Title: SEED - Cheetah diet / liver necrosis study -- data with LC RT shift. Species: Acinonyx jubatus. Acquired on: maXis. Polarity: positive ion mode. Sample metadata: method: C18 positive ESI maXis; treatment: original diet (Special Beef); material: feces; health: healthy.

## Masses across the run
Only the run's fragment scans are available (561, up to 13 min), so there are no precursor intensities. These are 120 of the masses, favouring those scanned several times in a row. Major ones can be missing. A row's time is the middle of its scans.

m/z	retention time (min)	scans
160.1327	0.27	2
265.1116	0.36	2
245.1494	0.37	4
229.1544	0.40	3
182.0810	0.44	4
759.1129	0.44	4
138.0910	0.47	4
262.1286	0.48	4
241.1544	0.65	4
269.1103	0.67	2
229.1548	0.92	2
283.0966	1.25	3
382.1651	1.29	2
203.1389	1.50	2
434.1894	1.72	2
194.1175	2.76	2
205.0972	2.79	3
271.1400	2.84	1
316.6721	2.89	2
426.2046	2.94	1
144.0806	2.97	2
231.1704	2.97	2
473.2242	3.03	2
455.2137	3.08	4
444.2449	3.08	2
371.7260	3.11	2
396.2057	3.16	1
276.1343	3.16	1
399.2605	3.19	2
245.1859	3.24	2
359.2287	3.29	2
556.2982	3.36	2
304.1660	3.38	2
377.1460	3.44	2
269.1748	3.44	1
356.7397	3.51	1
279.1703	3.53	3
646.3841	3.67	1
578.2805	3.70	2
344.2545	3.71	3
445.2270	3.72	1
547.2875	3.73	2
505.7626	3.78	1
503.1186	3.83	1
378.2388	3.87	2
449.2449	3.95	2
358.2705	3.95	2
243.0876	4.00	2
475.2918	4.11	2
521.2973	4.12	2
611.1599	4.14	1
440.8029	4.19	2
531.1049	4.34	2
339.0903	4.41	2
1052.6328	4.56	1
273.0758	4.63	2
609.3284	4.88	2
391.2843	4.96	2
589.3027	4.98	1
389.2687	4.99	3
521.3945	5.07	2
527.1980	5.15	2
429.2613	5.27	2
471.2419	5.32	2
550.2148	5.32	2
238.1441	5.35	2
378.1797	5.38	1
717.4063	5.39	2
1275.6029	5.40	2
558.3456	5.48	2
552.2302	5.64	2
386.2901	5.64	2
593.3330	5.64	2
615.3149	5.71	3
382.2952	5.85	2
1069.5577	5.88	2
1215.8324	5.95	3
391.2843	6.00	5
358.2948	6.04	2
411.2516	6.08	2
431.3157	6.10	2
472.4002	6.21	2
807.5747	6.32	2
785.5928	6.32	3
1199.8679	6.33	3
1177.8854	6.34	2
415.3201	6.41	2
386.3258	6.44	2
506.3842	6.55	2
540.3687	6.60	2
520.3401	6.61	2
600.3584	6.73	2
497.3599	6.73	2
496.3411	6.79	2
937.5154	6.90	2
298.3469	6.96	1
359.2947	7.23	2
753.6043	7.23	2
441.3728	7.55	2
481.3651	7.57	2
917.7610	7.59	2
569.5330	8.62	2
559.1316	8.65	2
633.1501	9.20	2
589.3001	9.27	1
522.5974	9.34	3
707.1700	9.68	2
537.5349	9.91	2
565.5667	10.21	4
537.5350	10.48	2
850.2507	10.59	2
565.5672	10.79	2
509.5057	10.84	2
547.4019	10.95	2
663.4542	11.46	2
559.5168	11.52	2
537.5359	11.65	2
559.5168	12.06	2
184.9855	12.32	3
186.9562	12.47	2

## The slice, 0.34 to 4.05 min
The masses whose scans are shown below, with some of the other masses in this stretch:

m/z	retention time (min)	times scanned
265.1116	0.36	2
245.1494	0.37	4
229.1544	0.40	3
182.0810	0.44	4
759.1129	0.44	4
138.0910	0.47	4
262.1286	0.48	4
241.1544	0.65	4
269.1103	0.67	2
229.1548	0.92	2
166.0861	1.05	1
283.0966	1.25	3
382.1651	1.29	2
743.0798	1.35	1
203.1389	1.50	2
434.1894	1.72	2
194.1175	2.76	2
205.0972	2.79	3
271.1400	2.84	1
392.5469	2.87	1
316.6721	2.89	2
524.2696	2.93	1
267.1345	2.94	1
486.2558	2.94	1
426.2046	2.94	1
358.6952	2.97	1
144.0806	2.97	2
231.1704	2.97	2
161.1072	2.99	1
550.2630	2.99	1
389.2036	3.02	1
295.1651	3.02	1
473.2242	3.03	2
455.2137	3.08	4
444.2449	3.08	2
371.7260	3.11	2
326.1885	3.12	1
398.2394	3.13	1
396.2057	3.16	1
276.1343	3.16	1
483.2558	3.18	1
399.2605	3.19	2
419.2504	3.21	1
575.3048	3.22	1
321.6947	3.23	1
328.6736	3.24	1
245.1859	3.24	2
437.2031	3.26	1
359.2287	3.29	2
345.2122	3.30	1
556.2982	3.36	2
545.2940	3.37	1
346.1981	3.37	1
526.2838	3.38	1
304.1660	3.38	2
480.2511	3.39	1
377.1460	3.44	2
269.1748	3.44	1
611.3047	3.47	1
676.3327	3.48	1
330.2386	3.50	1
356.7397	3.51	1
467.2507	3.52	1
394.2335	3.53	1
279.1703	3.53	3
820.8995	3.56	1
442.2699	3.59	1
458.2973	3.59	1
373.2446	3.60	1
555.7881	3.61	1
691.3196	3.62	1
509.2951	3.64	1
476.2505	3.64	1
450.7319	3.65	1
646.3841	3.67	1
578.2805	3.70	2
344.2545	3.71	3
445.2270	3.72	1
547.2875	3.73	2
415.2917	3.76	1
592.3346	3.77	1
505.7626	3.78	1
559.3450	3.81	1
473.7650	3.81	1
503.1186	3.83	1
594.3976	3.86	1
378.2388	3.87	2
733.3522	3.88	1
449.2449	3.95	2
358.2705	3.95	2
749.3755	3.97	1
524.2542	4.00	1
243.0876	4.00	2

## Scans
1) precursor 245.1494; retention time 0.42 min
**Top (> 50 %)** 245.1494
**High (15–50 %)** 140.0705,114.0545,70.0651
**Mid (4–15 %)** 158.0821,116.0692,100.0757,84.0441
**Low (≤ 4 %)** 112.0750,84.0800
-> Likely formula C11H21N2O4 ([M]+, ion C11H21N2O4+). Estimated probability 0.91.
Annotated peaks:
70.0651 = C4H8N+
84.0441 = C4H6NO+
84.0800 = C5H10N+
100.0757 = C5H10NO+
112.0750 = C6H10NO+
114.0545 = C5H8NO2+
140.0705 = C7H10NO2+
245.1494 = C11H21N2O4+ (precursor)
Candidates for C11H21N2O4 [M]+, with the chance of each:
C[N+](C)(C)C(CO)C(=O)N1CCCC1C(=O)O (in silico), p=18%
not listed, p=82%

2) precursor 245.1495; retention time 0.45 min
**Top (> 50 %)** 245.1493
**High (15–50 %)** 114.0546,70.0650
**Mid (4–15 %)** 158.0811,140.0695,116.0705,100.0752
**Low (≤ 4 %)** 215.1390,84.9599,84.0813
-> Likely formula C11H21N2O4 ([M]+, ion C11H21N2O4+). Estimated probability 0.91.
Annotated peaks:
70.0650 = C4H8N+
84.0813 = C5H10N+
100.0752 = C5H10NO+
114.0546 = C5H8NO2+
116.0705 = C5H10NO2+
140.0695 = C7H10NO2+
158.0811 = C7H12NO3+
215.1390 = C10H19N2O3+
245.1493 = C11H21N2O4+ (precursor)
Candidates for C11H21N2O4 [M]+, with the chance of each:
C[N+](C)(C)C(CO)C(=O)N1CCCC1C(=O)O (in silico), p=18%
not listed, p=82%

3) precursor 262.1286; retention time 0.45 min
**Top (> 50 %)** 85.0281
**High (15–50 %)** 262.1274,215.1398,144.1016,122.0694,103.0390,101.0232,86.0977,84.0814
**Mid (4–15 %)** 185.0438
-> Level 3: CAR 4:1;O2 | C11H19NO6 | [M+H]+.
Annotated peaks:
84.0814 = C5H10N+
85.0281 = C4H5O2+
101.0232 = C4H5O3+
103.0390 = C4H7O3+
144.1016 = C7H14NO2+
185.0438 = C8H9O5+
262.1274 = C11H20NO6+ (precursor)

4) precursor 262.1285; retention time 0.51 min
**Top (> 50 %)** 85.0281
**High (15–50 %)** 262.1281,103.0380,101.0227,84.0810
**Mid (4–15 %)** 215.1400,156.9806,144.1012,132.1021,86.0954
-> Fragments are those of a acylcarnitine. Mass fits CAR 4:1;O2, C11H19NO6, as [M+H]+. Only the carbons, unsaturation and extra oxygens of the chain are known.
Annotated peaks:
84.0810 = C5H10N+
85.0281 = C4H5O2+
86.0954 = C5H12N+
101.0227 = C4H5O3+
103.0380 = C4H7O3+
132.1021 = C6H14NO2+
144.1012 = C7H14NO2+
262.1281 = C11H20NO6+ (precursor)

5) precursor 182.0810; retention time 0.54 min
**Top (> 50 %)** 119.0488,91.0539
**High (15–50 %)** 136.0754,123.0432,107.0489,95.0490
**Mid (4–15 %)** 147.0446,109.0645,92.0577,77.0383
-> Putatively Tyrosine (C9H11NO3, [M+H]+): NC(Cc1ccc(O)cc1)C(=O)O.
Annotated peaks:
77.0383 = C6H5+ phenyl
91.0539 = C7H7+ benzyl/tropylium
95.0490 = C6H7O+ (*c1ccc(O)cc1)
107.0489 = C7H7O+ hydroxybenzyl
109.0645 = C7H9O+ (*Cc1ccc(O)cc1)
119.0488 = C8H7O+
123.0432 = C7H7O2+
136.0754 = C8H10NO+ tyrosine immonium
147.0446 = C9H7O2+

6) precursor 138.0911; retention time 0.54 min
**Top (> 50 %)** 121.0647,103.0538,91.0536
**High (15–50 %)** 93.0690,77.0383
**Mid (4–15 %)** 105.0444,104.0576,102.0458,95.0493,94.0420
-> [M+H]+ of Tyramine (C8H11NO); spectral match. NCCc1ccc(O)cc1.
Annotated peaks:
77.0383 = C6H5+ phenyl
91.0536 = C7H7+ benzyl/tropylium
93.0690 = C7H9+
95.0493 = C6H7O+
103.0538 = C8H7+
121.0647 = C8H9O+

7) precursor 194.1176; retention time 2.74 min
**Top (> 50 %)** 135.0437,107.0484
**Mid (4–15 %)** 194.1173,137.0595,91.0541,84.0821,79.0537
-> Ion formula C11H16NO2+; adduct and structure open. Estimated probability 1.00.
Annotated peaks:
79.0537 = C6H7+
91.0541 = C7H7+
107.0484 = C7H7O+
135.0437 = C8H7O2+
137.0595 = C8H9O2+
194.1173 = C11H16NO2+ (precursor)
Candidates, with the chance of each:
(4-carboxyphenyl)methyl-trimethylazanium, C[N+](C)(C)Cc1ccc(C(=O)O)cc1 as [M]+, p=14%
2-phenyl-2-(trimethylazaniumyl)acetate, C[N+](C)(C)C(C(=O)[O-])c1ccccc1 as [M+H]+, p=3%
C[N+](C)(C)CC(=O)c1ccc(O)cc1 as [M]+ (in silico), p=3%
not listed, p=80%

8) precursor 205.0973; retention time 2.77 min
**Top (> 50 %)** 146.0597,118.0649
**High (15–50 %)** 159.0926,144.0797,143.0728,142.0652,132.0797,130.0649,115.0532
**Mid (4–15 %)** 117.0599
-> Neutral formula C11H12N2O2 ([M+H]+); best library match Tryptophan, SMILES NC(Cc1c[nH]c2ccccc12)C(=O)O.
Annotated peaks:
115.0532 = C9H7+
118.0649 = C8H8N+ (*c1c[nH]c2ccccc12)
130.0649 = C9H8N+ indolylmethyl (quinolinium)
132.0797 = C9H10N+ (*Cc1c[nH]c2ccccc12)
142.0652 = C10H8N+
143.0728 = C10H9N+•
144.0797 = C10H10N+
146.0597 = C9H8NO+

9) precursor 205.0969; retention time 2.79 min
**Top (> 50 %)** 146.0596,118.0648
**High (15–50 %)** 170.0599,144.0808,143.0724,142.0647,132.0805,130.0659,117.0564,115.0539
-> Level 2: Tryptophan | C11H12N2O2 | [M+H]+ | NC(Cc1c[nH]c2ccccc12)C(=O)O.
Annotated peaks:
115.0539 = C9H7+
117.0564 = C8H7N+•
118.0648 = C8H8N+ (*c1c[nH]c2ccccc12)
130.0659 = C9H8N+ indolylmethyl (quinolinium)
132.0805 = C9H10N+ (*Cc1c[nH]c2ccccc12)
142.0647 = C10H8N+
143.0724 = C10H9N+•
144.0808 = C10H10N+
146.0596 = C9H8NO+
170.0599 = C11H8NO+

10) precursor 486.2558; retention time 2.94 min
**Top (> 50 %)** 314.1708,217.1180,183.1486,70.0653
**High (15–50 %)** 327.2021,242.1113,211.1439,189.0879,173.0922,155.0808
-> Small ions: 173.0922 C7H13N2O3+, 70.0653 C4H8N+. Possible markers: 70.0653 (proline immonium).

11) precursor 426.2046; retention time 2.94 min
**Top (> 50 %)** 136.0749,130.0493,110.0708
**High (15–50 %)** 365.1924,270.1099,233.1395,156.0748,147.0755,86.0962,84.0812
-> Small ions: 130.0493 C5H8NO3+, 110.0708 C5H8N3+, 86.0962 C5H12N+, 84.0812 C5H10N+. Possible markers: 110.0708 (histidine immonium), 86.0962 (leucine or isoleucine immonium), 84.0812 (lysine or pipecolate immonium).

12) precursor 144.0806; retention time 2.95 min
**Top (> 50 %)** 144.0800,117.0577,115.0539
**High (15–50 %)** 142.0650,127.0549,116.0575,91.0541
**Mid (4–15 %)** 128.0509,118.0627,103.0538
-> Ion formula C10H10N+; adduct and structure open. Estimated probability 1.00. Class: Indoles and derivatives.
Annotated peaks:
91.0541 = C7H7+
103.0538 = C8H7+
115.0539 = C9H7+
117.0577 = C8H7N+•
127.0549 = C10H7+
144.0800 = C10H10N+ (precursor)

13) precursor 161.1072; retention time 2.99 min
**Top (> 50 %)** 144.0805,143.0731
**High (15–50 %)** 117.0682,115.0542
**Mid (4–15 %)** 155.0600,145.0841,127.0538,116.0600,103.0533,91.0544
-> [M+H]+ of C10H12N2, probably Tryptamine, NCCc1c[nH]c2ccccc12. Estimated probability 0.83.
Annotated peaks:
91.0544 = C7H7+
103.0533 = C8H7+
115.0542 = C9H7+
143.0731 = C10H9N+•
144.0805 = C10H10N+
Candidates for C10H12N2 [M+H]+, with the chance of each:
Tryptamine, NCCc1c[nH]c2ccccc12, p=83%
not listed, p=17%

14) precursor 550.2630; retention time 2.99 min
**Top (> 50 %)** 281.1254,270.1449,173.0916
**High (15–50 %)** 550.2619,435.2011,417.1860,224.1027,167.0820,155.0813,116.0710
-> Small ions: 173.0916 C7H13N2O3+, 155.0813 C7H11N2O2+, 116.0710 C5H10NO2+.

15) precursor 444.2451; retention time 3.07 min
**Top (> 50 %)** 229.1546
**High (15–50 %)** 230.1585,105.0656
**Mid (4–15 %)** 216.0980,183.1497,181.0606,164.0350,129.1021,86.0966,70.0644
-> Likely formula C19H33N5O7 ([M+H]+, ion C19H34N5O7+). Estimated probability 0.93.
Annotated peaks:
70.0644 = C4H8N+
86.0966 = C5H12N+
105.0656 = C3H9N2O2+
129.1021 = C6H13N2O+
181.0606 = C8H9N2O3+
183.1497 = C10H19N2O+
216.0980 = C8H14N3O4+
229.1546 = C11H21N2O3+

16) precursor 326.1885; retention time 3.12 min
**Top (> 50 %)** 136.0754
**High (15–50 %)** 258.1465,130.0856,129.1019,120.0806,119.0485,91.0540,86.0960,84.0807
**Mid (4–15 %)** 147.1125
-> Small ions: 147.1125 C6H15N2O2+, 136.0754 C8H10NO+, 129.1019 C6H13N2O+, 120.0806 C8H10N+, 91.0540 C7H7+, 86.0960 C5H12N+, 84.0807 C5H10N+. Possible markers: 136.0754 (tyrosine immonium), 120.0806 (phenylalanine immonium), 91.0540 (benzyl or tropylium).

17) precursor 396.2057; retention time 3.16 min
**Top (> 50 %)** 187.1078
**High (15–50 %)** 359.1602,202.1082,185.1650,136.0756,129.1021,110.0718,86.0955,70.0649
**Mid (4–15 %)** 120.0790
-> Small ions: 136.0756 C8H10NO+, 129.1021 C6H13N2O+, 70.0649 C4H8N+. Possible markers: 136.0756 (tyrosine immonium), 70.0649 (proline immonium).

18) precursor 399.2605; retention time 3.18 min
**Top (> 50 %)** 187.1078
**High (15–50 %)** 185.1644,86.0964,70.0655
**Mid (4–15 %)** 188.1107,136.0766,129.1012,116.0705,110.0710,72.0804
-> Likely formula C19H34N4O5 ([M+H]+, ion C19H35N4O5+). Estimated probability 0.95.
Annotated peaks:
70.0655 = C4H8N+
72.0804 = C4H10N+
86.0964 = C5H12N+
110.0710 = C5H8N3+
116.0705 = C5H10NO2+
129.1012 = C6H13N2O+
185.1644 = C10H21N2O+
187.1078 = C8H15N2O3+
Candidates for C19H34N4O5 [M+H]+, with the chance of each:
CC(C)CC(N)C(=O)NC(C(=O)N1CCCC1C(=O)NC(C)C(=O)O)C(C)C (in silico), p=6%
CCC(C)C(N)C(=O)NC(C(=O)N1CCCC1C(=O)NC(C)C(=O)O)C(C)C (in silico), p=4%
CCC(C)C(NC(=O)C(N)C(C)C)C(=O)N1CCCC1C(=O)NC(C)C(=O)O (in silico), p=4%
not listed, p=86%

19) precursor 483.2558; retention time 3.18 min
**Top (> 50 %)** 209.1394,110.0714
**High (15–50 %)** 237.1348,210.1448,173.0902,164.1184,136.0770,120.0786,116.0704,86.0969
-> Ion formula probably C21H35N6O7+. Another ion of the same compound would help confirm this. Estimated probability 0.53.
Annotated peaks:
86.0969 = C5H12N+
110.0714 = C5H8N3+
116.0704 = C5H10NO2+
164.1184 = C9H14N3+
209.1394 = C10H17N4O+
237.1348 = C11H17N4O2+

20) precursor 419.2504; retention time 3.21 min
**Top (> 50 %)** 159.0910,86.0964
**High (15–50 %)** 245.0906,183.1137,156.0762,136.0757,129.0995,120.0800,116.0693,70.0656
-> Likely formula C18H34N4O7 ([M+H]+, ion C18H35N4O7+). This scan alone may not settle the call. Estimated probability 0.90.
Annotated peaks:
70.0656 = C4H8N+
86.0964 = C5H12N+
120.0800 = C8H10N+
136.0757 = C8H10NO+
156.0762 = C6H10N3O2+
159.0910 = C10H11N2+
Candidates for C18H34N4O7 [M+H]+, with the chance of each:
CC(C)CC(NC(=O)C(NC(=O)C(CO)NC(=O)C(N)C(C)C)C(C)O)C(=O)O (in silico), p=6%
CCC(C)C(NC(=O)C(NC(=O)C(CO)NC(=O)C(N)C(C)C)C(C)O)C(=O)O (in silico), p=5%
not listed, p=89%

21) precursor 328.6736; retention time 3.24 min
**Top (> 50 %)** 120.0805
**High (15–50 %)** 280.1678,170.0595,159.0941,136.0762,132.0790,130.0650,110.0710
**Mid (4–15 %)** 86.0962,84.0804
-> Small ions: 120.0805 C8H10N+, 110.0710 C5H8N3+, 86.0962 C5H12N+, 84.0804 C5H10N+. Possible markers: 120.0805 (phenylalanine immonium), 110.0710 (histidine immonium).

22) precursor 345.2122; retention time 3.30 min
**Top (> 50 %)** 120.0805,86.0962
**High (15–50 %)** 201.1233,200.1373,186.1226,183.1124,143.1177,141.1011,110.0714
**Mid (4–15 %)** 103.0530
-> Likely formula C15H28N4O5 ([M+H]+, ion C15H29N4O5+). This scan alone may not settle the call. Estimated probability 0.93.
Annotated peaks:
86.0962 = C5H12N+
110.0714 = C5H8N3+
120.0805 = C8H10N+
141.1011 = C7H13N2O+
143.1177 = C7H15N2O+
183.1124 = C9H15N2O2+
186.1226 = C8H16N3O2+
201.1233 = C9H17N2O3+
Candidates for C15H28N4O5 [M+H]+, with the chance of each:
Asn-Val-Leu, CC(C)CC(NC(=O)C(NC(=O)C(N)CC(N)=O)C(C)C)C(=O)O, p=17%
Asn-Val-Ile, CCC(C)C(NC(=O)C(NC(=O)C(N)CC(N)=O)C(C)C)C(=O)O, p=5%
not listed, p=78%

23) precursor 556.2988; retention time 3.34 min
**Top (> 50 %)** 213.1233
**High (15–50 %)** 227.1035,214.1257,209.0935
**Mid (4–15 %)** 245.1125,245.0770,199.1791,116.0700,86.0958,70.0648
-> Likely formula C25H41N5O9 ([M+H]+, ion C25H42N5O9+). Estimated probability 0.96.
Annotated peaks:
70.0648 = C4H8N+
86.0958 = C5H12N+
116.0700 = C5H10NO2+
209.0935 = C13H11N3+•
213.1233 = C10H17N2O3+
245.0770 = C9H13N2O6+
245.1125 = C10H17N2O5+
Candidates for C25H41N5O9 [M+H]+, with the chance of each:
CC(=O)NC(C(=O)NC(C(=O)NC(C(=O)N1CCCC1C(=O)N1CCCC1C(=O)O)C(C)C)C(C)O)C(C)O (in silico), p=21%
not listed, p=79%

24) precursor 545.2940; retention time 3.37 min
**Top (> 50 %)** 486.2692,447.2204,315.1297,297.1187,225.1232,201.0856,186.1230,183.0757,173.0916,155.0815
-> Ion formula probably C23H41N6O9+. This scan alone may not settle the call. Estimated probability 0.70.
Annotated peaks:
155.0815 = C7H11N2O2+
173.0916 = C7H13N2O3+
183.0757 = C8H11N2O3+
186.1230 = C8H16N3O2+
201.0856 = C6H11N5O3+•
225.1232 = C11H17N2O3+
315.1297 = C12H19N4O6+
486.2692 = C22H38N4O8+•

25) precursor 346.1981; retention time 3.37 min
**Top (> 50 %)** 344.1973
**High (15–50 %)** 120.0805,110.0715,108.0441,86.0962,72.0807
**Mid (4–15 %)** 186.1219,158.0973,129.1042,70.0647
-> Ion formula probably C15H28N3O6+. This scan alone may not settle the call.

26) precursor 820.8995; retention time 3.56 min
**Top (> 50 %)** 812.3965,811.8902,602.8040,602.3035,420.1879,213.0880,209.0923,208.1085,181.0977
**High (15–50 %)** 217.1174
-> No annotation.

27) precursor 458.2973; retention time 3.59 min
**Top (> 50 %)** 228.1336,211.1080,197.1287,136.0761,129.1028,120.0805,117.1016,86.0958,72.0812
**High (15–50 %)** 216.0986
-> Likely formula C21H39N5O6 ([M+H]+, ion C21H40N5O6+). Estimated probability 0.93.
Annotated peaks:
72.0812 = C4H10N+
86.0958 = C5H12N+
117.1016 = C5H13N2O+
120.0805 = C8H10N+
129.1028 = C6H13N2O+
136.0761 = C8H10NO+
197.1287 = C10H17N2O2+
211.1080 = C10H15N2O3+
228.1336 = C10H18N3O3+
Candidates for C21H39N5O6 [M+H]+, with the chance of each:
CC(C)CC(NC(=O)C(CCC(N)=O)NC(=O)C(N)C(C)C)C(=O)NC(C(=O)O)C(C)C (in silico), p=11%
CCC(C)C(NC(=O)C(CCC(N)=O)NC(=O)C(N)C(C)C)C(=O)NC(C(=O)O)C(C)C (in silico), p=3%
not listed, p=86%

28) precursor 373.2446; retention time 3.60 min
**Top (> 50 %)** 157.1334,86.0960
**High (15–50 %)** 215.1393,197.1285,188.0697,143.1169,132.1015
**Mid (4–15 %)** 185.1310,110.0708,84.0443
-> Likely formula C17H32N4O5 ([M+H]+, ion C17H33N4O5+). Estimated probability 0.93. Class: Polypeptides.
Annotated peaks:
84.0443 = C4H6NO+
86.0960 = C5H12N+
110.0708 = C5H8N3+
132.1015 = C6H14NO2+
143.1169 = C7H15N2O+
157.1334 = C8H17N2O+
188.0697 = C11H10NO2+
197.1285 = C10H17N2O2+
215.1393 = C10H19N2O3+

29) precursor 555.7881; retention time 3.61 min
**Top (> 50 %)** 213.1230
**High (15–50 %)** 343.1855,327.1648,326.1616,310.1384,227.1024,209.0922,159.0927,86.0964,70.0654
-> Small ions: 86.0964 C5H12N+, 70.0654 C4H8N+. Possible markers: 86.0964 (leucine or isoleucine immonium), 70.0654 (proline immonium).

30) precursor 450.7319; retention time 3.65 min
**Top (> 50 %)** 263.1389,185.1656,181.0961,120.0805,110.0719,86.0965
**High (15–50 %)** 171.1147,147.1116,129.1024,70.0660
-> Small ions: 129.1024 C6H13N2O+, 120.0805 C8H10N+, 86.0965 C5H12N+. Possible markers: 120.0805 (phenylalanine immonium), 86.0965 (leucine or isoleucine immonium).

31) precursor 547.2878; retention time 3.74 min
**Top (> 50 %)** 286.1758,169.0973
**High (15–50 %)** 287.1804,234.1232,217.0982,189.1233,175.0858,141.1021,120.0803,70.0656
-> Likely formula C26H38N6O7 ([M+H]+, ion C26H39N6O7+). Estimated probability 0.99.
Annotated peaks:
70.0656 = C4H8N+
120.0803 = C8H10N+
141.1021 = C7H13N2O+
169.0973 = C8H13N2O2+
175.0858 = C10H11N2O+
189.1233 = C8H17N2O3+
234.1232 = C12H16N3O2+
286.1758 = C13H24N3O4+
Candidates for C26H38N6O7 [M+H]+, with the chance of each:
CC(NC(=O)C1CCCN1C(=O)C(Cc1ccccc1)NC(=O)C(N)CC(N)=O)C(=O)NC(C(=O)O)C(C)C (in silico), p=23%
not listed, p=77%

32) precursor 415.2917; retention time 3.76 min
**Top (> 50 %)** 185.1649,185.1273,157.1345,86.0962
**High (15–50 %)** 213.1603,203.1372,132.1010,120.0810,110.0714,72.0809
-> Likely formula C20H38N4O5 ([M+H]+, ion C20H39N4O5+). Estimated probability 0.72.
Annotated peaks:
72.0809 = C4H10N+
86.0962 = C5H12N+
110.0714 = C5H8N3+
120.0810 = C8H10N+
132.1010 = C6H14NO2+
185.1273 = C9H17N2O2+
185.1649 = C10H21N2O+
213.1603 = C11H21N2O2+

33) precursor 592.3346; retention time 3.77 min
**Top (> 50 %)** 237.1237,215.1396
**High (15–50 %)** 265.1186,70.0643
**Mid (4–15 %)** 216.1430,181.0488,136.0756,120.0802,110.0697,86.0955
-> Likely formula C29H45N5O8 ([M+H]+, ion C29H46N5O8+). This scan alone may not settle the call. Estimated probability 0.89.
Annotated peaks:
70.0643 = C4H8N+
86.0955 = C5H12N+
120.0802 = C8H10N+
136.0756 = C8H10NO+
181.0488 = C9H9O4+
215.1396 = C10H19N2O3+
237.1237 = C12H17N2O3+
265.1186 = C13H17N2O4+

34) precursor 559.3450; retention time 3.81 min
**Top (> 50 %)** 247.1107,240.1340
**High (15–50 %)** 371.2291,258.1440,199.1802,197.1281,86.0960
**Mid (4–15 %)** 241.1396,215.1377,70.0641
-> Likely formula C25H46N6O8 ([M+H]+, ion C25H47N6O8+). This scan alone may not settle the call. Estimated probability 0.88.
Annotated peaks:
70.0641 = C4H8N+
86.0960 = C5H12N+
197.1281 = C10H17N2O2+
199.1802 = C11H23N2O+
240.1340 = C11H18N3O3+
247.1107 = C18H15O+
258.1440 = C11H20N3O4+
371.2291 = C17H31N4O5+

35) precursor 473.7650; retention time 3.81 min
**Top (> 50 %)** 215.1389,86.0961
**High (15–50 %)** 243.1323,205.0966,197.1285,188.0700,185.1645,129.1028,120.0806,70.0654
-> Small ions: 120.0806 C8H10N+, 86.0961 C5H12N+, 70.0654 C4H8N+. Possible markers: 120.0806 (phenylalanine immonium), 86.0961 (leucine or isoleucine immonium), 70.0654 (proline immonium).

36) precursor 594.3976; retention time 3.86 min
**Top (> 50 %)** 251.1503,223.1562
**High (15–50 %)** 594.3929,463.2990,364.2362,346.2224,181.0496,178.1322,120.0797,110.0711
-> Likely formula C29H51N7O6 ([M+H]+, ion C29H52N7O6+). Estimated probability 0.88.
Annotated peaks:
110.0711 = C5H8N3+
120.0797 = C8H10N+
181.0496 = C9H9O4+
223.1562 = C13H21NO2+•
251.1503 = C12H19N4O2+
364.2362 = C20H32N2O4+•
594.3929 = C29H52N7O6+ (precursor)

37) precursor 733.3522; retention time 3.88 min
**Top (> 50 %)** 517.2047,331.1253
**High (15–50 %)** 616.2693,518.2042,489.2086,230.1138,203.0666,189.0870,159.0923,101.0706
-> Small ions: 101.0706 C4H9N2O+.

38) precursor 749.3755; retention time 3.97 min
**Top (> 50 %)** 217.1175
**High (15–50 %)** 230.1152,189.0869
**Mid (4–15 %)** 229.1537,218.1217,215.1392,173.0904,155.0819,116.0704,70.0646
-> Small ions: 116.0704 C5H10NO2+, 70.0646 C4H8N+.

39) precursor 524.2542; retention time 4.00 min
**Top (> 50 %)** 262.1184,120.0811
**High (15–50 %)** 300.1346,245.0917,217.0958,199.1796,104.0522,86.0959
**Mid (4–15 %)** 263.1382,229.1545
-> Likely formula C24H37N5O6S ([M+H]+, ion C24H38N5O6S+). Estimated probability 0.93.
Annotated peaks:
86.0959 = C5H12N+
104.0522 = C4H10NS+
120.0811 = C8H10N+
199.1796 = C11H23N2O+
217.0958 = C10H11N5O+•
229.1545 = C11H21N2O3+
262.1184 = C13H16N3O3+
263.1382 = C14H19N2O3+
Candidates for C24H37N5O6S [M+H]+, with the chance of each:
CCC(C)C(NC(=O)C(CCSC)NC(=O)C(CC(N)=O)NC(=O)C(N)Cc1ccccc1)C(=O)O (in silico), p=9%
CSCCC(NC(=O)C(CC(N)=O)NC(=O)C(N)Cc1ccccc1)C(=O)NC(CC(C)C)C(=O)O (in silico), p=5%
not listed, p=86%

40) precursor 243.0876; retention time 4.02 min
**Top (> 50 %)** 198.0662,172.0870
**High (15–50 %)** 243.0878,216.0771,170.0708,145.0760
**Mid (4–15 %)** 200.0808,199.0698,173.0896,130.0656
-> lumichrome, C12H10N4O2, [M+H]+, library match (level 2). SMILES Cc1cc2nc3[nH]c(=O)[nH]c(=O)c3nc2cc1C Stereochemistry is not determined.
Annotated peaks:
130.0656 = C9H8N+
145.0760 = C9H9N2+
170.0708 = C10H8N3+
172.0870 = C10H10N3+
198.0662 = C11H8N3O+
200.0808 = C11H10N3O+
216.0771 = C11H10N3O2+
243.0878 = C12H11N4O2+ (precursor)

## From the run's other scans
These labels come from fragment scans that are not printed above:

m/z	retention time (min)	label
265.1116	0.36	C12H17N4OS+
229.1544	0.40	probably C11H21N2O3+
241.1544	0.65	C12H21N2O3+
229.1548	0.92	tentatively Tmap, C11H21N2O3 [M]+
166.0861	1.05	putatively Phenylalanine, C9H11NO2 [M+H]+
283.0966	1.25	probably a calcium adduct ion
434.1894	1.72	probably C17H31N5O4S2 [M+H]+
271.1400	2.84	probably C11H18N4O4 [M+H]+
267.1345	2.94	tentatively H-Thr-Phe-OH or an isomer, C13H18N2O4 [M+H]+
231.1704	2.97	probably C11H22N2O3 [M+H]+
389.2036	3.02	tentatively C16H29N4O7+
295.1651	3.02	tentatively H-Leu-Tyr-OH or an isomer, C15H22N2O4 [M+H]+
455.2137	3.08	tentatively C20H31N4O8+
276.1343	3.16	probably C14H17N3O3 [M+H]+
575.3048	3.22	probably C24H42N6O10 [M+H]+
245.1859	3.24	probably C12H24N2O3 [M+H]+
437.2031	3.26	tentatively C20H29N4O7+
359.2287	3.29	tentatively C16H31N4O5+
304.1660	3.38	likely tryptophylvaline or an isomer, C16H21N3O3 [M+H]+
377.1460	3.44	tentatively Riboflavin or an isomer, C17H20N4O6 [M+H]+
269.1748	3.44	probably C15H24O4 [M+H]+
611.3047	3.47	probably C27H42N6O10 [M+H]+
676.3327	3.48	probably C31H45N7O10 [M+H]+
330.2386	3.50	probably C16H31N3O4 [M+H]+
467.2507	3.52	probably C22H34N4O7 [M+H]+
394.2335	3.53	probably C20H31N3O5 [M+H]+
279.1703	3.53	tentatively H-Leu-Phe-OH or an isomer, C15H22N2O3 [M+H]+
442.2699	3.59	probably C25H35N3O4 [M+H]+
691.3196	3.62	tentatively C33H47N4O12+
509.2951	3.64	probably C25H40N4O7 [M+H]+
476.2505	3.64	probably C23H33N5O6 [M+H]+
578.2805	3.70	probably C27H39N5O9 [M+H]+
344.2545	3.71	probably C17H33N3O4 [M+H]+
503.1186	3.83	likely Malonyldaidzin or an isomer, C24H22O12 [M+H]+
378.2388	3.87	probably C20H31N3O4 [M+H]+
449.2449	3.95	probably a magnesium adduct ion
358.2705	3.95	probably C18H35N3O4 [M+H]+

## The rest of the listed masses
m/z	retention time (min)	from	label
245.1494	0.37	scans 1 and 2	probably C11H21N2O4 [M]+
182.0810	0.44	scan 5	putatively Tyrosine, C9H11NO3 [M+H]+
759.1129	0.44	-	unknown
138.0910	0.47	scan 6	putatively Tyramine, C8H11NO [M+H]+
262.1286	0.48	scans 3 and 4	CAR 4:1;O2, C11H19NO6 [M+H]+
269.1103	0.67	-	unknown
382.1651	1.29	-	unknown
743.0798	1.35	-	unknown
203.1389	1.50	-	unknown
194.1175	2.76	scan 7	C11H16NO2+
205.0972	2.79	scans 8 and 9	putatively Tryptophan, C11H12N2O2 [M+H]+
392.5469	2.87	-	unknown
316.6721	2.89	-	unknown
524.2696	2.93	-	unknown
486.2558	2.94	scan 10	unknown
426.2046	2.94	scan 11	unknown
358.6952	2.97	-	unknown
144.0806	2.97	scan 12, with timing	probably [M+H-NH3]+ of the molecule that gives 161.1072 (likely Tryptamine)
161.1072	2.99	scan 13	likely Tryptamine, C10H12N2 [M+H]+
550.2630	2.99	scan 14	unknown
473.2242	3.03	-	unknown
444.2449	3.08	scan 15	probably C19H33N5O7 [M+H]+
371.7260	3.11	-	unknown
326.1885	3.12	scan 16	unknown
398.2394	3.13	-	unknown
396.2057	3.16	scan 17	unknown
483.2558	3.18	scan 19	tentatively C21H35N6O7+
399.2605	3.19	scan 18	probably C19H34N4O5 [M+H]+
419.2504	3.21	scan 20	probably C18H34N4O7 [M+H]+
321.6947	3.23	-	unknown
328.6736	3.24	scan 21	unknown
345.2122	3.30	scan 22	probably C15H28N4O5 [M+H]+
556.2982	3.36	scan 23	probably C25H41N5O9 [M+H]+
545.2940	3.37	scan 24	tentatively C23H41N6O9+
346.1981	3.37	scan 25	tentatively C15H28N3O6+
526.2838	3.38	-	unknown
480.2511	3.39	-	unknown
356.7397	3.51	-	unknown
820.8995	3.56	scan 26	unknown
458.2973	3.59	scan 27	probably C21H39N5O6 [M+H]+
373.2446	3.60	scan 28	probably C17H32N4O5 [M+H]+
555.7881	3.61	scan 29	unknown
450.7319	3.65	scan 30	unknown
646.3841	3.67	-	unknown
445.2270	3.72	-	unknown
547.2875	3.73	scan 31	probably C26H38N6O7 [M+H]+
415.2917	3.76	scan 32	probably C20H38N4O5 [M+H]+
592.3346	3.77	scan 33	probably C29H45N5O8 [M+H]+
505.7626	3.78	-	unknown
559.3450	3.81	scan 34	probably C25H46N6O8 [M+H]+
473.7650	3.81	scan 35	unknown
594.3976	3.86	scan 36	probably C29H51N7O6 [M+H]+
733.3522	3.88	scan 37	unknown
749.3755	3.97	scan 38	unknown
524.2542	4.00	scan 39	probably C24H37N5O6S [M+H]+
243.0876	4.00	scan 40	putatively lumichrome, C12H10N4O2 [M+H]+

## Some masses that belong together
- At 2.99 min, 2 masses probably come from one molecule, likely Tryptamine (C10H12N2): 161.1072 [M+H]+ and 144.0806 [M+H-NH3]+.